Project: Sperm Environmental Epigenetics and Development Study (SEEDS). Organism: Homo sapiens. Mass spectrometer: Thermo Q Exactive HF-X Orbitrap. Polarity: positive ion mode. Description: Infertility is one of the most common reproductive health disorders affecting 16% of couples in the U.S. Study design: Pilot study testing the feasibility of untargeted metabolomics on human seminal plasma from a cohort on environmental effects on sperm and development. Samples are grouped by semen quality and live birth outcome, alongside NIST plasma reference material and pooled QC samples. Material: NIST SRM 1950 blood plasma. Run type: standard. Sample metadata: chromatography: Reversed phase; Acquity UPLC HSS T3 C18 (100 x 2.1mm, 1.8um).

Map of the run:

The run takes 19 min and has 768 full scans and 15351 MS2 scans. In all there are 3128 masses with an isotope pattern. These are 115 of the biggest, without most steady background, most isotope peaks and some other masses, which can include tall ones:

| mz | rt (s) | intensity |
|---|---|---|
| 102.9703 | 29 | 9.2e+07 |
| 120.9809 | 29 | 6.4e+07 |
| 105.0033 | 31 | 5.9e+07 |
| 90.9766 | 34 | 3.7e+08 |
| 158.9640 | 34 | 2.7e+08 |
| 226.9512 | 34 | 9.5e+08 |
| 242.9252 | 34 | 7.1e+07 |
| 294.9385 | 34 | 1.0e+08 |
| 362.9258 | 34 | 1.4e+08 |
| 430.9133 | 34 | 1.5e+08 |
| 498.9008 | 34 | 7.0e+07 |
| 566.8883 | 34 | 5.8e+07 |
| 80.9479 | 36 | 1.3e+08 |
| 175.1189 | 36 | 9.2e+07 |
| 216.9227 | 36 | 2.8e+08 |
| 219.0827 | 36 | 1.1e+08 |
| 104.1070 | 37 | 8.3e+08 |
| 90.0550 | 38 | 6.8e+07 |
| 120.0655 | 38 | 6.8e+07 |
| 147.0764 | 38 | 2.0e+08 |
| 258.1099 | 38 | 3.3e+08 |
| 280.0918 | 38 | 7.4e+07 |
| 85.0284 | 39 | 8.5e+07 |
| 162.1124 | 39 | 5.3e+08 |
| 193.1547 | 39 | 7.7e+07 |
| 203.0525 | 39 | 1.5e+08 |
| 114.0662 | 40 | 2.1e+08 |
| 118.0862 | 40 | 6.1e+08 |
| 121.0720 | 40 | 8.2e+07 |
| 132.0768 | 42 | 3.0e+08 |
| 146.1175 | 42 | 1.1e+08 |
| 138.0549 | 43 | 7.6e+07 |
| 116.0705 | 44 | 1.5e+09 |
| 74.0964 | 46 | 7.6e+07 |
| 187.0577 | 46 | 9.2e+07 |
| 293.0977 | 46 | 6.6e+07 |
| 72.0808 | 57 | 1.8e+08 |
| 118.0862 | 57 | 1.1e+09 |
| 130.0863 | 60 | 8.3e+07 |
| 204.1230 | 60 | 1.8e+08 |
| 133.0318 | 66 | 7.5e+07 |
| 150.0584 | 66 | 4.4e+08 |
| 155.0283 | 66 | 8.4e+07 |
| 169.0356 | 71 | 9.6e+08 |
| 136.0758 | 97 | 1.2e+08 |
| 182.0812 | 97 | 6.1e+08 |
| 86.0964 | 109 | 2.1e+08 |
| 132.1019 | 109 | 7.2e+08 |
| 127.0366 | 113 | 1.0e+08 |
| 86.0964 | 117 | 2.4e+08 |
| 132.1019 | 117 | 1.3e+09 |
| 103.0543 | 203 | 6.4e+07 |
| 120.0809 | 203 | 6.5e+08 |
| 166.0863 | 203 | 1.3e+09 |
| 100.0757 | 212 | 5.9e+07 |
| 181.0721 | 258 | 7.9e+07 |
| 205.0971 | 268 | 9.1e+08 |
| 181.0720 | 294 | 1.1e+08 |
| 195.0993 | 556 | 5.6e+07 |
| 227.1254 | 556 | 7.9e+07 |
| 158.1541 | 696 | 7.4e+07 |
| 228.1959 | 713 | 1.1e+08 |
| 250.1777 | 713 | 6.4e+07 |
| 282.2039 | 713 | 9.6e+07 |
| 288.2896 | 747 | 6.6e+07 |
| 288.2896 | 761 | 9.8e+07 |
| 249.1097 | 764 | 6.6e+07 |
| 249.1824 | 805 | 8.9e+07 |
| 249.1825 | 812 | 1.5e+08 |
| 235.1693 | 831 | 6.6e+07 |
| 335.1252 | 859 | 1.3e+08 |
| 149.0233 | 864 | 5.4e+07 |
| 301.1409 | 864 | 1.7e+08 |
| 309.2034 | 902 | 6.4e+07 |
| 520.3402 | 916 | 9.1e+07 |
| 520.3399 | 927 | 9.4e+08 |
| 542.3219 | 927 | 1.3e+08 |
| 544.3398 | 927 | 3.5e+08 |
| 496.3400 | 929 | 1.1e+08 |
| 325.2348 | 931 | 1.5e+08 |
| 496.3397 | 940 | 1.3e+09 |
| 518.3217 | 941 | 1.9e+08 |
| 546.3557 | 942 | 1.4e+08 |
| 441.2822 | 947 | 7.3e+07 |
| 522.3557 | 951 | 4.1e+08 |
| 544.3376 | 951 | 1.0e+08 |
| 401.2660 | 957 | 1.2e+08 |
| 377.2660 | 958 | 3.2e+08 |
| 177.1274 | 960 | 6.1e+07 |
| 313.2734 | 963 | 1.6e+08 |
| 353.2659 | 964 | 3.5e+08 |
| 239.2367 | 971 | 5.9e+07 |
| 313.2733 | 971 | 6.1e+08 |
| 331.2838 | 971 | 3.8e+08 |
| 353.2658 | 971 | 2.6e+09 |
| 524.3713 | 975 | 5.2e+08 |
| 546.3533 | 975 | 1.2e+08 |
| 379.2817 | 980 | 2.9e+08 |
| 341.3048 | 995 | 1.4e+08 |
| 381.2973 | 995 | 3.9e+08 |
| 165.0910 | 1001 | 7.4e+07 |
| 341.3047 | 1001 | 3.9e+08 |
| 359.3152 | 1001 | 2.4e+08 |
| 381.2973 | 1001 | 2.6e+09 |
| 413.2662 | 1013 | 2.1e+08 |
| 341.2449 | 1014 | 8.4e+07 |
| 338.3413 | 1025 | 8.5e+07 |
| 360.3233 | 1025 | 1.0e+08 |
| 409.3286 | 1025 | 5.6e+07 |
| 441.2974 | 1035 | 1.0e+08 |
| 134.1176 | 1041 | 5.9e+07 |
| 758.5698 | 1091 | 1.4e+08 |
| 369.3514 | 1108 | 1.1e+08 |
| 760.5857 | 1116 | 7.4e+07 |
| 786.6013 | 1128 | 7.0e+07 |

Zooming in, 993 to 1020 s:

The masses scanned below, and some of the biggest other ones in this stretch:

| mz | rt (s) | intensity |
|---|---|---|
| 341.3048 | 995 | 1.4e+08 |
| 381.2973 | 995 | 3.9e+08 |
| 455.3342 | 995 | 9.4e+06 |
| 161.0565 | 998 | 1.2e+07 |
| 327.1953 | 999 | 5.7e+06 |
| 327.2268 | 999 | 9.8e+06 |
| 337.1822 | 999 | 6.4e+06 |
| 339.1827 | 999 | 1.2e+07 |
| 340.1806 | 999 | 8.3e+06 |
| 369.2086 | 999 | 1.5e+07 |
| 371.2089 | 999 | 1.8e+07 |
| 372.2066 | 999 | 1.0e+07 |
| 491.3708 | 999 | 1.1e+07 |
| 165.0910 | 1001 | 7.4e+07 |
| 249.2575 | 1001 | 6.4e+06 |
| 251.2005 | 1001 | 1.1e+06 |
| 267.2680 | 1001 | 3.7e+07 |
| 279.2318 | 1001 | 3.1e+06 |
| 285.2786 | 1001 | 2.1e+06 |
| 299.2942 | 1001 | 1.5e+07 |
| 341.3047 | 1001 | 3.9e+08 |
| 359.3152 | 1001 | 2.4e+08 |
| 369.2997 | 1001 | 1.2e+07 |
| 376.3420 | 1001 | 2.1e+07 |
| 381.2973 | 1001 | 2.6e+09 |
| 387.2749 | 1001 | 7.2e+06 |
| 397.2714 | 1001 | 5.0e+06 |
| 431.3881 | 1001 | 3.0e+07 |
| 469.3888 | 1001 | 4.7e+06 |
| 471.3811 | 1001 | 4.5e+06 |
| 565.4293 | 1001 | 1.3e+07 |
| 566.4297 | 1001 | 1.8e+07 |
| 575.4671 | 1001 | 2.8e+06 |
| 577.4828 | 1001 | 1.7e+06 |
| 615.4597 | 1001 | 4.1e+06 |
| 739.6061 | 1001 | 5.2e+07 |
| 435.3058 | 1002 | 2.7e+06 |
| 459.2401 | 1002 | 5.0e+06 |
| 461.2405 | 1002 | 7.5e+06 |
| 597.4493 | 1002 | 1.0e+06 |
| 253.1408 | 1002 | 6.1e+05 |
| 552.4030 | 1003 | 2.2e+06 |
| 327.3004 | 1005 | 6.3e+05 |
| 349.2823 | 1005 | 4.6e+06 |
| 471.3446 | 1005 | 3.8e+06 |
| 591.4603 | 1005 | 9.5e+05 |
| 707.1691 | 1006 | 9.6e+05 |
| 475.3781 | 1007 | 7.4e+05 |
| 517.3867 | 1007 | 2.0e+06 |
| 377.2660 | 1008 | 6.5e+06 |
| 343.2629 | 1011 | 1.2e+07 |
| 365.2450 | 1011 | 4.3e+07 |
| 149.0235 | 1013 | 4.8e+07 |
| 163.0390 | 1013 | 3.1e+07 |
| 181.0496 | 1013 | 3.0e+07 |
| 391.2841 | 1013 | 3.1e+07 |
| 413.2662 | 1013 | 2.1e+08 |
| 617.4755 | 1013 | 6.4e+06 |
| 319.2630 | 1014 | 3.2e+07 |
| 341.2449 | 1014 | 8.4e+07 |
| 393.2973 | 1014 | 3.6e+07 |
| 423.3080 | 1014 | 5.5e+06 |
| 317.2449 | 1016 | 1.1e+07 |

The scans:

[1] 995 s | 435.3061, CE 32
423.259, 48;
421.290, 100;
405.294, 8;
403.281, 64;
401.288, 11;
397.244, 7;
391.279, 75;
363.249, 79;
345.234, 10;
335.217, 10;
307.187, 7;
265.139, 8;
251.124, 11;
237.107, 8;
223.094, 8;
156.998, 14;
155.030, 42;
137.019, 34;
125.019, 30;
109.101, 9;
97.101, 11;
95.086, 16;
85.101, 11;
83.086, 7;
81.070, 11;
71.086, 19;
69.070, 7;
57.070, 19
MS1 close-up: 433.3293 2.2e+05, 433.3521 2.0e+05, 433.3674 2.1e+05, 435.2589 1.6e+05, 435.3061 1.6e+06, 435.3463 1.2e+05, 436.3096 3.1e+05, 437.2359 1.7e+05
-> Neutral losses: CH4O to 403.281. By mass alone: 109.101 C8H13+, 97.101 C7H13+, 95.086 C7H11+, 85.101 C6H13+, 83.086 C6H11+, 81.070 C6H9+, 71.086 C5H11+, 69.070 C5H9+, 57.070 C4H9+. Formula: undetermined. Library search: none.

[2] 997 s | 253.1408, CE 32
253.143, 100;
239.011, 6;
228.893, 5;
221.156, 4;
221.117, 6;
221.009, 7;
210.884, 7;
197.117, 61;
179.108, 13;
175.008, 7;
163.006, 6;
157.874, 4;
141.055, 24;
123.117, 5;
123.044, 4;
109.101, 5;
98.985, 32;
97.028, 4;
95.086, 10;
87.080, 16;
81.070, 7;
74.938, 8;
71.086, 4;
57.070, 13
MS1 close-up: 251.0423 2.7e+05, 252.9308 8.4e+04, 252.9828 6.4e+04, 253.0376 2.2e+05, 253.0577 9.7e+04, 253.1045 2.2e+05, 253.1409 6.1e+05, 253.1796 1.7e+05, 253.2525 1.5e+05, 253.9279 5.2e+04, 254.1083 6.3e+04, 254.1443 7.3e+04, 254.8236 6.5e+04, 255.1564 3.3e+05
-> Ion formula probably C12H22NaO4+. The spectrum may be mixed.
Possible structures for C12H22O4 [M+Na]+ (probability):
  Dodecanedioic acid, O=C(O)CCCCCCCCCCC(=O)O: 40%
  other: 60%
Peak formulas, by exact mass:
  253.143: C12H22NaO4+ (precursor)
  197.117: C11H17O3+
  179.108: C11H15O2+
  141.055: C7H9O3+
  123.117: C9H15+ (loss of C3H7NaO4)
  123.044: C7H7O2+
  109.101: C8H13+ (loss of C4H9NaO4)
  97.028: C5H5O2+
  95.086: C7H11+ (loss of C5H11NaO4)
  87.080: C5H11O+ (loss of C7H11NaO3)
  81.070: C6H9+ (loss of C6H13NaO4)
  71.086: C5H11+ (loss of C7H11NaO4)
  57.070: C4H9+ (loss of C8H13NaO4)

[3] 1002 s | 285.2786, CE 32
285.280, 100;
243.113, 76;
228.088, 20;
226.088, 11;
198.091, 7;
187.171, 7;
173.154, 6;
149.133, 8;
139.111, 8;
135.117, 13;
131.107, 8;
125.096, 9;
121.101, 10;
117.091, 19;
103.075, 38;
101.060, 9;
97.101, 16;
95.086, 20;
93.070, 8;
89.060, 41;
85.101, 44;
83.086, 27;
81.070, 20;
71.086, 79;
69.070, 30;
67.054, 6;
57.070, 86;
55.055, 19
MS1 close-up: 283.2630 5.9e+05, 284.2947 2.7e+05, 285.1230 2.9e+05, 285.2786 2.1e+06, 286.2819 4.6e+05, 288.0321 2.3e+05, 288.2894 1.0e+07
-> [M+H]+ of C18H36O2; probably stearic acid, CCCCCCCCCCCCCCCCCC(=O)O or a near isomer. Class: Fatty Acyls.
Possible structures for C18H36O2 [M+H]+ (probability):
  stearic acid, CCCCCCCCCCCCCCCCCC(=O)O: 50%
  ethyl hexadecanoate, CCCCCCCCCCCCCCCC(=O)OCC: 6%
  other: 44%
Peak formulas, by exact mass:
  285.280: C18H37O2+ (precursor)
  173.154: C10H21O2+ (loss of C8H16)
  149.133: C11H17+
  139.111: C9H15O+
  135.117: C10H15+
  131.107: C7H15O2+ (loss of C11H22)
  125.096: C8H13O+
  121.101: C9H13+
  117.091: C6H13O2+ (loss of C12H24)
  103.075: C5H11O2+ (loss of C13H26)
  101.060: C5H9O2+ (loss of C13H28)
  97.101: C7H13+ (loss of C11H24O2)
  95.086: C7H11+
  93.070: C7H9+
  85.101: C6H13+
  83.086: C6H11+
  81.070: C6H9+
  71.086: C5H11+
  69.070: C5H9+
  67.054: C5H7+
  57.070: C4H9+
  55.055: C4H7+

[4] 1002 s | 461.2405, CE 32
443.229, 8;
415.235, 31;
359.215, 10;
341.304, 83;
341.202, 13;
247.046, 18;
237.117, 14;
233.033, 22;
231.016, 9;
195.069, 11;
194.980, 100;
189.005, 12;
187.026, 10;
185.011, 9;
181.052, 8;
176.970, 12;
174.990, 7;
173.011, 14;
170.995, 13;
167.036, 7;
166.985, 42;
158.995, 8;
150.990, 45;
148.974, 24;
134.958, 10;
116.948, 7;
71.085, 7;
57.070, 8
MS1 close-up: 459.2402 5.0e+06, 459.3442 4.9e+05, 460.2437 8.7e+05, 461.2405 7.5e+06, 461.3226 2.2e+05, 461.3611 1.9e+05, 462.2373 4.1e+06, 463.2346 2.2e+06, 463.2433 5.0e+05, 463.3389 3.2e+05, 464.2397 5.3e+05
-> Neutral losses: CH2O2 to 415.235. By mass alone: 71.085 C5H11+, 57.070 C4H9+. Formula: undetermined. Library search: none.

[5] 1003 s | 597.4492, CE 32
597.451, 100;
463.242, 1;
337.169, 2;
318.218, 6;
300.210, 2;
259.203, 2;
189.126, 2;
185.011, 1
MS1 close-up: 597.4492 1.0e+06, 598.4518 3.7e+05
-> Ion formula probably C36H62NaO5+. Another ion of the same compound would help confirm this.
Peak formulas, by exact mass:
  597.451: C36H62NaO5+ (precursor)
  318.218: C20H30O3+•
  259.203: C16H28NaO+
  189.126: C11H18NaO+

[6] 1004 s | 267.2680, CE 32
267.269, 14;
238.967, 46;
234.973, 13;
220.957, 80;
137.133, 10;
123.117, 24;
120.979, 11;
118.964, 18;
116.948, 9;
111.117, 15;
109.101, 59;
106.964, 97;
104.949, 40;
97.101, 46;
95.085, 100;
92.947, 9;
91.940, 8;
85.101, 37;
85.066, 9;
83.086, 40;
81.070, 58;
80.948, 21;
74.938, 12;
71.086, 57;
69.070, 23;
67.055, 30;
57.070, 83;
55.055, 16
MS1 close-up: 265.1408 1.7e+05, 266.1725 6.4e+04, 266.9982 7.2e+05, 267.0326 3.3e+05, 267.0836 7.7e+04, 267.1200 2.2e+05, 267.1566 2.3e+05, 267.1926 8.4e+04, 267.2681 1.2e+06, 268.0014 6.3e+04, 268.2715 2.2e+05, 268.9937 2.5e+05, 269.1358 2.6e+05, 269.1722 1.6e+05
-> Appears at about the same time as scan 3, and the two masses fit one molecule, C18H36O2, as [M+H]+ there and [M+H-H2O]+ here. So this ion is probably C18H35O+.
Peak formulas, by exact mass:
  267.269: C18H35O+ (precursor)
  137.133: C10H17+ (loss of C8H18O)
  123.117: C9H15+ (loss of C9H20O)
  111.117: C8H15+ (loss of C10H20O)
  109.101: C8H13+ (loss of C10H22O)
  97.101: C7H13+ (loss of C11H22O)
  95.085: C7H11+ (loss of C11H24O)
  85.101: C6H13+ (loss of C12H22O)
  85.066: C5H9O+ (loss of C13H26)
  83.086: C6H11+ (loss of C12H24O)
  81.070: C6H9+ (loss of C12H26O)
  71.086: C5H11+ (loss of C13H24O)
  69.070: C5H9+ (loss of C13H26O)
  67.055: C5H7+
  57.070: C4H9+
  55.055: C4H7+

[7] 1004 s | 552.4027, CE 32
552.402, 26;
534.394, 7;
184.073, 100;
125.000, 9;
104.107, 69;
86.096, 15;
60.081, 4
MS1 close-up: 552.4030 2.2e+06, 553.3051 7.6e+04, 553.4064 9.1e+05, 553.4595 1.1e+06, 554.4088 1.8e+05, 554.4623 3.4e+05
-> [M+H]+ of LPC 20:0, C28H58NO7P (rule-based lipid annotation).
Peak formulas, by exact mass:
  552.402: C28H59NO7P+ (precursor)
  534.394: C28H57NO6P+ (loss of H2O)
  184.073: C5H15NO4P+
  125.000: C2H6O4P+
  104.107: C5H14NO+
  86.096: C5H12N+

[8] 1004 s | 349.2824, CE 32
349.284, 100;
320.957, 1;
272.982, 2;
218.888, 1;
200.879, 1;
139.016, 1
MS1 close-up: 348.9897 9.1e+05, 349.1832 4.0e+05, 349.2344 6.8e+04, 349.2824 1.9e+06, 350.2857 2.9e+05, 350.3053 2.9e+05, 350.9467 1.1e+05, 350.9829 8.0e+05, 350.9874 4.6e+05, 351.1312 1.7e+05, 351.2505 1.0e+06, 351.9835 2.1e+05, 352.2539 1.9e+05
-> Ion formula C19H38N2NaO2+; adduct and structure open. Another ion of the same compound would help confirm this.

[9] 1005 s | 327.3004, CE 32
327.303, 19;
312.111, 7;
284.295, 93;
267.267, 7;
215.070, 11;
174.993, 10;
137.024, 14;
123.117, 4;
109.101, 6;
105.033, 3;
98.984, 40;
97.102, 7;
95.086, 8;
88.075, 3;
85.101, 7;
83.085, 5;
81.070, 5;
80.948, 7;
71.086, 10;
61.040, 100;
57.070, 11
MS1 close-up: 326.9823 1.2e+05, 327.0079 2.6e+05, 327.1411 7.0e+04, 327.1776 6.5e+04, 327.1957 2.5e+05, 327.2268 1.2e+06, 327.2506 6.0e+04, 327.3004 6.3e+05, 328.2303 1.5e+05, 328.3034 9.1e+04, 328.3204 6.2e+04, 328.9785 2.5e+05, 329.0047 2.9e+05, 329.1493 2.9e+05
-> Likely formula C19H38N2O2 ([M+H]+, ion C19H39N2O2+).
Possible structures for C19H38N2O2 [M+H]+ (probability):
  N-carbamoyloctadecanamide, CCCCCCCCCCCCCCCCCC(=O)NC(N)=O: 28%
  other: 72%
Peak formulas, by exact mass:
  327.303: C19H39N2O2+ (precursor)
  284.295: C18H38NO+ (loss of HNCO)
  123.117: C9H15+
  109.101: C8H13+
  97.102: C7H13+
  95.086: C7H11+
  85.101: C6H13+
  83.085: C6H11+
  81.070: C6H9+
  71.086: C5H11+
  57.070: C4H9+

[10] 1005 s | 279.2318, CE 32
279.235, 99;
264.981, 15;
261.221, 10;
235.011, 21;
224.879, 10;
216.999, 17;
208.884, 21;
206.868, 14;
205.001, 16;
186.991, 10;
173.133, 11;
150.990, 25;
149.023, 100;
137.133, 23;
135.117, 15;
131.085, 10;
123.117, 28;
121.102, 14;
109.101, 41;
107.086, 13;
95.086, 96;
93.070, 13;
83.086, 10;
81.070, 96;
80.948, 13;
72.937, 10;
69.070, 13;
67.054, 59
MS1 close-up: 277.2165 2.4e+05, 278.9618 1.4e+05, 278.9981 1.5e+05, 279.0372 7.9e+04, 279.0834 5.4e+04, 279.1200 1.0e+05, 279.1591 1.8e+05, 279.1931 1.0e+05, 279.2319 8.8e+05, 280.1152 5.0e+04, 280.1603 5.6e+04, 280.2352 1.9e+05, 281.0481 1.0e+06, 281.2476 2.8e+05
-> Neutral losses: H2O to 261.221. By mass alone: 137.133 C10H17+, 135.117 C10H15+, 123.117 C9H15+, 109.101 C8H13+, 107.086 C8H11+, 95.086 C7H11+, 93.070 C7H9+, 83.086 C6H11+, 81.070 C6H9+, 69.070 C5H9+, 67.054 C5H7+. Formula: undetermined. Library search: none.

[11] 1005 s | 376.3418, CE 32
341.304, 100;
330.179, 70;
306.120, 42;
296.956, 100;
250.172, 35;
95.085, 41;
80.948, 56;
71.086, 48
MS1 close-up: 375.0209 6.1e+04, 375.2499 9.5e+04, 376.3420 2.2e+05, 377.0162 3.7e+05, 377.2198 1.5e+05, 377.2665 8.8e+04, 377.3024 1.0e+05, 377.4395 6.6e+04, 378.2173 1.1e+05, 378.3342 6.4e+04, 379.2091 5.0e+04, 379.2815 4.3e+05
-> Ion formula probably C21H46NO4+. Some main peaks are unassigned, so the spectrum may be mixed. The spectrum may be mixed.

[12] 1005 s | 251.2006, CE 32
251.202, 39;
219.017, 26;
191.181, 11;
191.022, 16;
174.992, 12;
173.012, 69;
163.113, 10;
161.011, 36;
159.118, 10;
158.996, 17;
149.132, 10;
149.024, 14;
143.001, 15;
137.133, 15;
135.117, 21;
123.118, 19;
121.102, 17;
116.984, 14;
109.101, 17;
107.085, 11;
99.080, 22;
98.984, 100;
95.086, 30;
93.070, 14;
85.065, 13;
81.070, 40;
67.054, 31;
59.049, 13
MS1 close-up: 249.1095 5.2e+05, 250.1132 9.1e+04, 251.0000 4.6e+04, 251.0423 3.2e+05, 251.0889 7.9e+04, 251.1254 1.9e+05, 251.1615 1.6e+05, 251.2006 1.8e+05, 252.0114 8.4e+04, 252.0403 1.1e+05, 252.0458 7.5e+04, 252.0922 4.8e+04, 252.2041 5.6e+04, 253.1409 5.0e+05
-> Ion formula C16H27O2+; adduct and structure open. A better scan would help confirm this. The spectrum may be mixed.

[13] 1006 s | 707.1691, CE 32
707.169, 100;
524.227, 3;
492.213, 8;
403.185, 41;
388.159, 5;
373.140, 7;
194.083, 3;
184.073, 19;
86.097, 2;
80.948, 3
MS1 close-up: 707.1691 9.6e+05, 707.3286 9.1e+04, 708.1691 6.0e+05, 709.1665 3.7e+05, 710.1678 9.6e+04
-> Formula candidates: C30H35N4O12S2+ 0.09. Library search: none.

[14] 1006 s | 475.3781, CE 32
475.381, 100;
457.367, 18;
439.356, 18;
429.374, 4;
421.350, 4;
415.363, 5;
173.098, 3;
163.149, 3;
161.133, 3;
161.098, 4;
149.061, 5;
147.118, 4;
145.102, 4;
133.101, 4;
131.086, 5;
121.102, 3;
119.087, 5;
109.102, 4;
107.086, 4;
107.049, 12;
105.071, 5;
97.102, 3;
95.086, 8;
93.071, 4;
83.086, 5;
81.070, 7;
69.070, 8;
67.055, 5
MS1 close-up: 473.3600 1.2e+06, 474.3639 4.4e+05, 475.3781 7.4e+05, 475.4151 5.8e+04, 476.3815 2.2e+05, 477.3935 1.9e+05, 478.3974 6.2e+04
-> Ion formula C30H51O4+; adduct and structure open.
Peak formulas, by exact mass:
  475.381: C30H51O4+ (precursor)
  457.367: C30H49O3+ (loss of H2O)
  439.356: C30H47O2+ (loss of 2 H2O)
  429.374: C29H49O2+ (loss of CH2O2)
  163.149: C12H19+
  161.133: C12H17+
  149.061: C9H9O2+
  145.102: C11H13+
  133.101: C10H13+
  131.086: C10H11+
  121.102: C9H13+
  109.102: C8H13+
  107.086: C8H11+
  107.049: C7H7O+
  105.071: C8H9+
  97.102: C7H13+
  95.086: C7H11+
  93.071: C7H9+
  83.086: C6H11+
  81.070: C6H9+
  69.070: C5H9+
  67.055: C5H7+

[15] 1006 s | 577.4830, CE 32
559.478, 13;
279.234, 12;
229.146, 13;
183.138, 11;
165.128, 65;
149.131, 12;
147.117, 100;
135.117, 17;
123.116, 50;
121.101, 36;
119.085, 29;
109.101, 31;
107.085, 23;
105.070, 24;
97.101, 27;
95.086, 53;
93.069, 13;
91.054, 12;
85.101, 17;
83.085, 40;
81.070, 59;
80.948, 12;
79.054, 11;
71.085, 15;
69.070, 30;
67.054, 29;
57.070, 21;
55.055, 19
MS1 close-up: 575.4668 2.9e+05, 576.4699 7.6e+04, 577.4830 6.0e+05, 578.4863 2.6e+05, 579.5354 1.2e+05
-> Ion formula C36H65O5+; adduct and structure open. A better scan would help confirm this.
Peak formulas, by exact mass:
  183.138: C11H19O2+
  165.128: C11H17O+
  147.117: C11H15+
  135.117: C10H15+
  123.116: C9H15+
  121.101: C9H13+
  119.085: C9H11+
  109.101: C8H13+
  107.085: C8H11+
  105.070: C8H9+
  97.101: C7H13+
  95.086: C7H11+
  93.069: C7H9+
  91.054: C7H7+
  85.101: C6H13+
  83.085: C6H11+
  81.070: C6H9+
  79.054: C6H7+
  71.085: C5H11+
  69.070: C5H9+
  67.054: C5H7+
  57.070: C4H9+
  55.055: C4H7+

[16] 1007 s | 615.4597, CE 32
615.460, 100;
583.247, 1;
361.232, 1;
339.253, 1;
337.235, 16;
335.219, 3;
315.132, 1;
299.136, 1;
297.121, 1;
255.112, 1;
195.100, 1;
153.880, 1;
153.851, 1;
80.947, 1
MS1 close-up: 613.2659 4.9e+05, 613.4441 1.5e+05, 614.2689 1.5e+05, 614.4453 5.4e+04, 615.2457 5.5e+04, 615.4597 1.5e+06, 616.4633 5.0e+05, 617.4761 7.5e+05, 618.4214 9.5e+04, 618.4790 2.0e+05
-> Likely formula C36H64O6 ([M+Na]+, ion C36H64NaO6+). A better scan would help confirm this.
Peak formulas, by exact mass:
  615.460: C36H64NaO6+ (precursor)
  339.253: C20H35O4+
  337.235: C18H34NaO4+
  335.219: C18H32NaO4+
  195.100: C9H16NaO3+

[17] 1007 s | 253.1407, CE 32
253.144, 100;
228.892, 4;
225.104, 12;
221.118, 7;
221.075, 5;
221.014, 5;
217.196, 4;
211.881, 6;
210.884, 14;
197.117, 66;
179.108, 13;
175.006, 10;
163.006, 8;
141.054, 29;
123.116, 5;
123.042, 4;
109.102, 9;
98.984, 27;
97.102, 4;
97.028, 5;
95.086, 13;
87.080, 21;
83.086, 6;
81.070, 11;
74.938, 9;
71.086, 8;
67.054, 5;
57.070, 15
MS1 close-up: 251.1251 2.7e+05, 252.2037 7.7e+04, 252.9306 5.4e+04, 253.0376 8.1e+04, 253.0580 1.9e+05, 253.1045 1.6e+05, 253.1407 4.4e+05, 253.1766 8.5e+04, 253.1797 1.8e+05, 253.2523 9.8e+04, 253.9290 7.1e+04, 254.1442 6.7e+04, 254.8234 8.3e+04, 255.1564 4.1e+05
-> By mass alone: 123.116 C9H15+, 109.102 C8H13+, 97.102 C7H13+, 95.086 C7H11+, 87.080 C5H11O+, 83.086 C6H11+, 81.070 C6H9+, 71.086 C5H11+, 67.054 C5H7+, 57.070 C4H9+. Formula: undetermined. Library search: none. The spectrum may be mixed.

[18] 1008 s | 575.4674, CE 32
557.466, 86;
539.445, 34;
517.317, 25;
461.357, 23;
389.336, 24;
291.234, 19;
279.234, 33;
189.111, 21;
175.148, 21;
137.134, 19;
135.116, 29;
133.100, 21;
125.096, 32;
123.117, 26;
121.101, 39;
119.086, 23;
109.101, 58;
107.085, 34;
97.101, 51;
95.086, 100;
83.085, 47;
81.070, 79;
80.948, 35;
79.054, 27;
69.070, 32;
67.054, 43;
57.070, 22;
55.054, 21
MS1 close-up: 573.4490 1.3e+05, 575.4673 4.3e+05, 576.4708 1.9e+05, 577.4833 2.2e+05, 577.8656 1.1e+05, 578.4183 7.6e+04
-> Ion formula probably C36H63O5+.
Peak formulas, by exact mass:
  539.445: C36H59O3+ (loss of 2 H2O)
  175.148: C13H19+
  135.116: C10H15+
  133.100: C10H13+
  125.096: C8H13O+
  123.117: C9H15+
  121.101: C9H13+
  119.086: C9H11+
  109.101: C8H13+
  107.085: C8H11+
  97.101: C7H13+
  95.086: C7H11+
  83.085: C6H11+
  81.070: C6H9+
  79.054: C6H7+
  69.070: C5H9+
  67.054: C5H7+
  57.070: C4H9+
  55.054: C4H7+

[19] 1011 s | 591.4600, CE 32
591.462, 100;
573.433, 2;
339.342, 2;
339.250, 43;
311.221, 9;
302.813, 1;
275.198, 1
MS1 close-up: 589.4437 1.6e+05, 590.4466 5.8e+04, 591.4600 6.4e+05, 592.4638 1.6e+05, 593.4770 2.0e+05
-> Ion formula probably C34H64NaO6+.
Peak formulas, by exact mass:
  591.462: C34H64NaO6+ (precursor)
  339.250: C18H36NaO4+
  311.221: C18H31O4+

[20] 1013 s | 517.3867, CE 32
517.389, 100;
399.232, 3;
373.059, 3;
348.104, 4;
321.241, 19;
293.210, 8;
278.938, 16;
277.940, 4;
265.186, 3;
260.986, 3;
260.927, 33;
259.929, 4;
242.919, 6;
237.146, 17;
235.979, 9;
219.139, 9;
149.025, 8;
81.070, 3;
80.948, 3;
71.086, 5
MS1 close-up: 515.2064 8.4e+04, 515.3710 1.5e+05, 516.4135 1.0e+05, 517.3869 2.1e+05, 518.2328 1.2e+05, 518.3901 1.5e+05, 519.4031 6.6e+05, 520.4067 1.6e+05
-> By mass alone: 81.070 C6H9+, 71.086 C5H11+. Formula: undetermined. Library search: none.

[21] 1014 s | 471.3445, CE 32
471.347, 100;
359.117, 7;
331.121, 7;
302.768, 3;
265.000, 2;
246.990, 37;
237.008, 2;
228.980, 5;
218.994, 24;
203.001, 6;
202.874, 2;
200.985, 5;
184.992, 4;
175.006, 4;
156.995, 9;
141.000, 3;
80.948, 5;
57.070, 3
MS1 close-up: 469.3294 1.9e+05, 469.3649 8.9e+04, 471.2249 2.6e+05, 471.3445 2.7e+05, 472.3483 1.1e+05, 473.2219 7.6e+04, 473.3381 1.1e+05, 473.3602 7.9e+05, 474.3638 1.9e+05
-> Ion formula probably C28H48NaO4+. A better scan would help confirm this.

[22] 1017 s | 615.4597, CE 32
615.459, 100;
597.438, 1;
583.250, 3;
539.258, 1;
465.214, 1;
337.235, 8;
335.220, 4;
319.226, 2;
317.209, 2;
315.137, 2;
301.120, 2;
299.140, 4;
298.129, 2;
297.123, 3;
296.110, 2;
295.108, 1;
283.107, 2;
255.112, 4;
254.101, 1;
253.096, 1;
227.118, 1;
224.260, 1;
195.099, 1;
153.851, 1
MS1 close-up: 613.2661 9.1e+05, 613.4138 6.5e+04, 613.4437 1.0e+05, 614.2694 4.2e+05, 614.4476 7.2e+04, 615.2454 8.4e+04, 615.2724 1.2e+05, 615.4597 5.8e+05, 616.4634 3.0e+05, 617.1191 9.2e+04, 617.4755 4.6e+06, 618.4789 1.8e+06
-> Ion formula probably C36H64NaO6+. Another ion of the same compound would help confirm this.

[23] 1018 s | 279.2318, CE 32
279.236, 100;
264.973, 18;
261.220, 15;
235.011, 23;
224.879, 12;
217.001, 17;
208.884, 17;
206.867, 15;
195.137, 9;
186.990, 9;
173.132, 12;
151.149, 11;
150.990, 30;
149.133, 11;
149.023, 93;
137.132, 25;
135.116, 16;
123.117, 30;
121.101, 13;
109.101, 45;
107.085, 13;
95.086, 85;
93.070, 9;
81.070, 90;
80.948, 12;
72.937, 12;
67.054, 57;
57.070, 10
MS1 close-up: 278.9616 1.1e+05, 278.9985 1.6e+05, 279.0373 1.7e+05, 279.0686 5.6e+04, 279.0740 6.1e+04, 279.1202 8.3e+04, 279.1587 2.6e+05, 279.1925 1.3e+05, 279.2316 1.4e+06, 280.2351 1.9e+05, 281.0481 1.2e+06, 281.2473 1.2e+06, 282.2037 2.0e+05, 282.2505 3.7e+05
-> By mass alone: 151.149 C11H19+, 149.133 C11H17+, 137.132 C10H17+, 123.117 C9H15+, 121.101 C9H13+, 109.101 C8H13+, 107.085 C8H11+, 95.086 C7H11+, 93.070 C7H9+, 81.070 C6H9+, 67.054 C5H7+, 57.070 C4H9+. Formula: undetermined. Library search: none.

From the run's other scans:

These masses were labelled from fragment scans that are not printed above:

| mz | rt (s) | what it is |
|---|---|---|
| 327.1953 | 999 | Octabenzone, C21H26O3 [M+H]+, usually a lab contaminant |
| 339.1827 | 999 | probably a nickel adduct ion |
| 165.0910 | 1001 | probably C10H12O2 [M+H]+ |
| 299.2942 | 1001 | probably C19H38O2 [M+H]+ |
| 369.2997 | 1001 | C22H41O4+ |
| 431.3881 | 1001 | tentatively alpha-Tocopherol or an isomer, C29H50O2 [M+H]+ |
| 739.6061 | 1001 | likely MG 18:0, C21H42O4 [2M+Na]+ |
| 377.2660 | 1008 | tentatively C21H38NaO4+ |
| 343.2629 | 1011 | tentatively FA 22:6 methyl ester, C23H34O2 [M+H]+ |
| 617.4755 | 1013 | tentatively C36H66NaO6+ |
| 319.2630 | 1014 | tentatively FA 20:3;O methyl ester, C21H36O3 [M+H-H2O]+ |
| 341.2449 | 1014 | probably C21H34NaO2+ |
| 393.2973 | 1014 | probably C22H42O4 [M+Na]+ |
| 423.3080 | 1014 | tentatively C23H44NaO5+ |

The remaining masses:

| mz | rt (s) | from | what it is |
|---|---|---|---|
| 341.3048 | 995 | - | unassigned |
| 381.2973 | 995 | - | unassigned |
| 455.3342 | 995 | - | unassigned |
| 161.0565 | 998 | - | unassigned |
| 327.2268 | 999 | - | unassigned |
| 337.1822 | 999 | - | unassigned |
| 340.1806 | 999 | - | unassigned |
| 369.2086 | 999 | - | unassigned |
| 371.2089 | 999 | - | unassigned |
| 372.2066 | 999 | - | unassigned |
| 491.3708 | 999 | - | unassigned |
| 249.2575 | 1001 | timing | probably [M+H-2H2O]+ of the molecule that gives 285.2786 (likely stearic acid or an isomer) |
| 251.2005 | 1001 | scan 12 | probably C16H27O2+ (the spectrum may be mixed) |
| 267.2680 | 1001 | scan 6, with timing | probably [M+H-H2O]+ of the molecule that gives 285.2786 (likely stearic acid or an isomer) |
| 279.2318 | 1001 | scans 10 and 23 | unassigned |
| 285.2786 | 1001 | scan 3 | likely stearic acid or an isomer, C18H36O2 [M+H]+ |
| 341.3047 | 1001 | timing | probably [M+H-H2O]+ of the molecule that gives 739.6061 (likely MG 18:0) |
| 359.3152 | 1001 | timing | probably [M+H]+ of the molecule that gives 739.6061 (likely MG 18:0) |
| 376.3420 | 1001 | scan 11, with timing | probably [M+NH4]+ of the molecule that gives 739.6061 (likely MG 18:0) |
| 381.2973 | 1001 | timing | probably [M+Na]+ of the molecule that gives 739.6061 (likely MG 18:0) |
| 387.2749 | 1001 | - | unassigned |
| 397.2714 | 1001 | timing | probably [M+K]+ of the molecule that gives 739.6061 (likely MG 18:0) |
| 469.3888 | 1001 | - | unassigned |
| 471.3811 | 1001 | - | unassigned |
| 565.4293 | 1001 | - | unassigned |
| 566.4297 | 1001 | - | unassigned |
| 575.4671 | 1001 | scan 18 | tentatively C36H63O5+ |
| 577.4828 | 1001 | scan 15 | probably C36H65O5+ |
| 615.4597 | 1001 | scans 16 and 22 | probably C36H64O6 [M+Na]+ |
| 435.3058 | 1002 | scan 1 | unassigned |
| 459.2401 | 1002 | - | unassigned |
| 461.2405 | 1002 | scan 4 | unassigned |
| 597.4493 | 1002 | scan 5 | tentatively C36H62NaO5+ |
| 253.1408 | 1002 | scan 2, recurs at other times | tentatively C12H22NaO4+ (the spectrum may be mixed) (perhaps background, or a peak's tail) |
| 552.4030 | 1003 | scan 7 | LPC 20:0, C28H58NO7P [M+H]+ |
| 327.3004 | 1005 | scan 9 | probably C19H38N2O2 [M+H]+ |
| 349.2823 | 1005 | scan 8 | probably C19H38N2NaO2+ |
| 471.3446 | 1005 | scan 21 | tentatively C28H48NaO4+ |
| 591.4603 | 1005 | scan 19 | tentatively C34H64NaO6+ |
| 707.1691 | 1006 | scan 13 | unassigned |
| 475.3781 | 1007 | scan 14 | C30H51O4+ |
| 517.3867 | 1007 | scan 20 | unassigned |
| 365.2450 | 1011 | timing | probably [M+Na]+ of the molecule that gives 343.2629 (tentatively FA 22:6 methyl ester) |
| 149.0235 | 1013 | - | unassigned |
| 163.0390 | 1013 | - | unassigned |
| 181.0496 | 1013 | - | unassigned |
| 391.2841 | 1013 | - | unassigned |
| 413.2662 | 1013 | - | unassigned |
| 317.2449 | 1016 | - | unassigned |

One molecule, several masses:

- At 1001 s, 3 masses probably come from one molecule, likely stearic acid or an isomer (C18H36O2): 285.2786 [M+H]+, 267.2680 [M+H-H2O]+ and 249.2575 [M+H-2H2O]+.
- At 1001 s, 6 masses probably come from one molecule, likely MG 18:0 (C21H42O4): 739.6061 [2M+Na]+, 359.3152 [M+H]+, 381.2973 [M+Na]+, 376.3420 [M+NH4]+, 397.2714 [M+K]+ and 341.3047 [M+H-H2O]+.
- At 1011 s, 2 masses probably come from one molecule, tentatively FA 22:6 methyl ester (C23H34O2): 343.2629 [M+H]+ and 365.2450 [M+Na]+.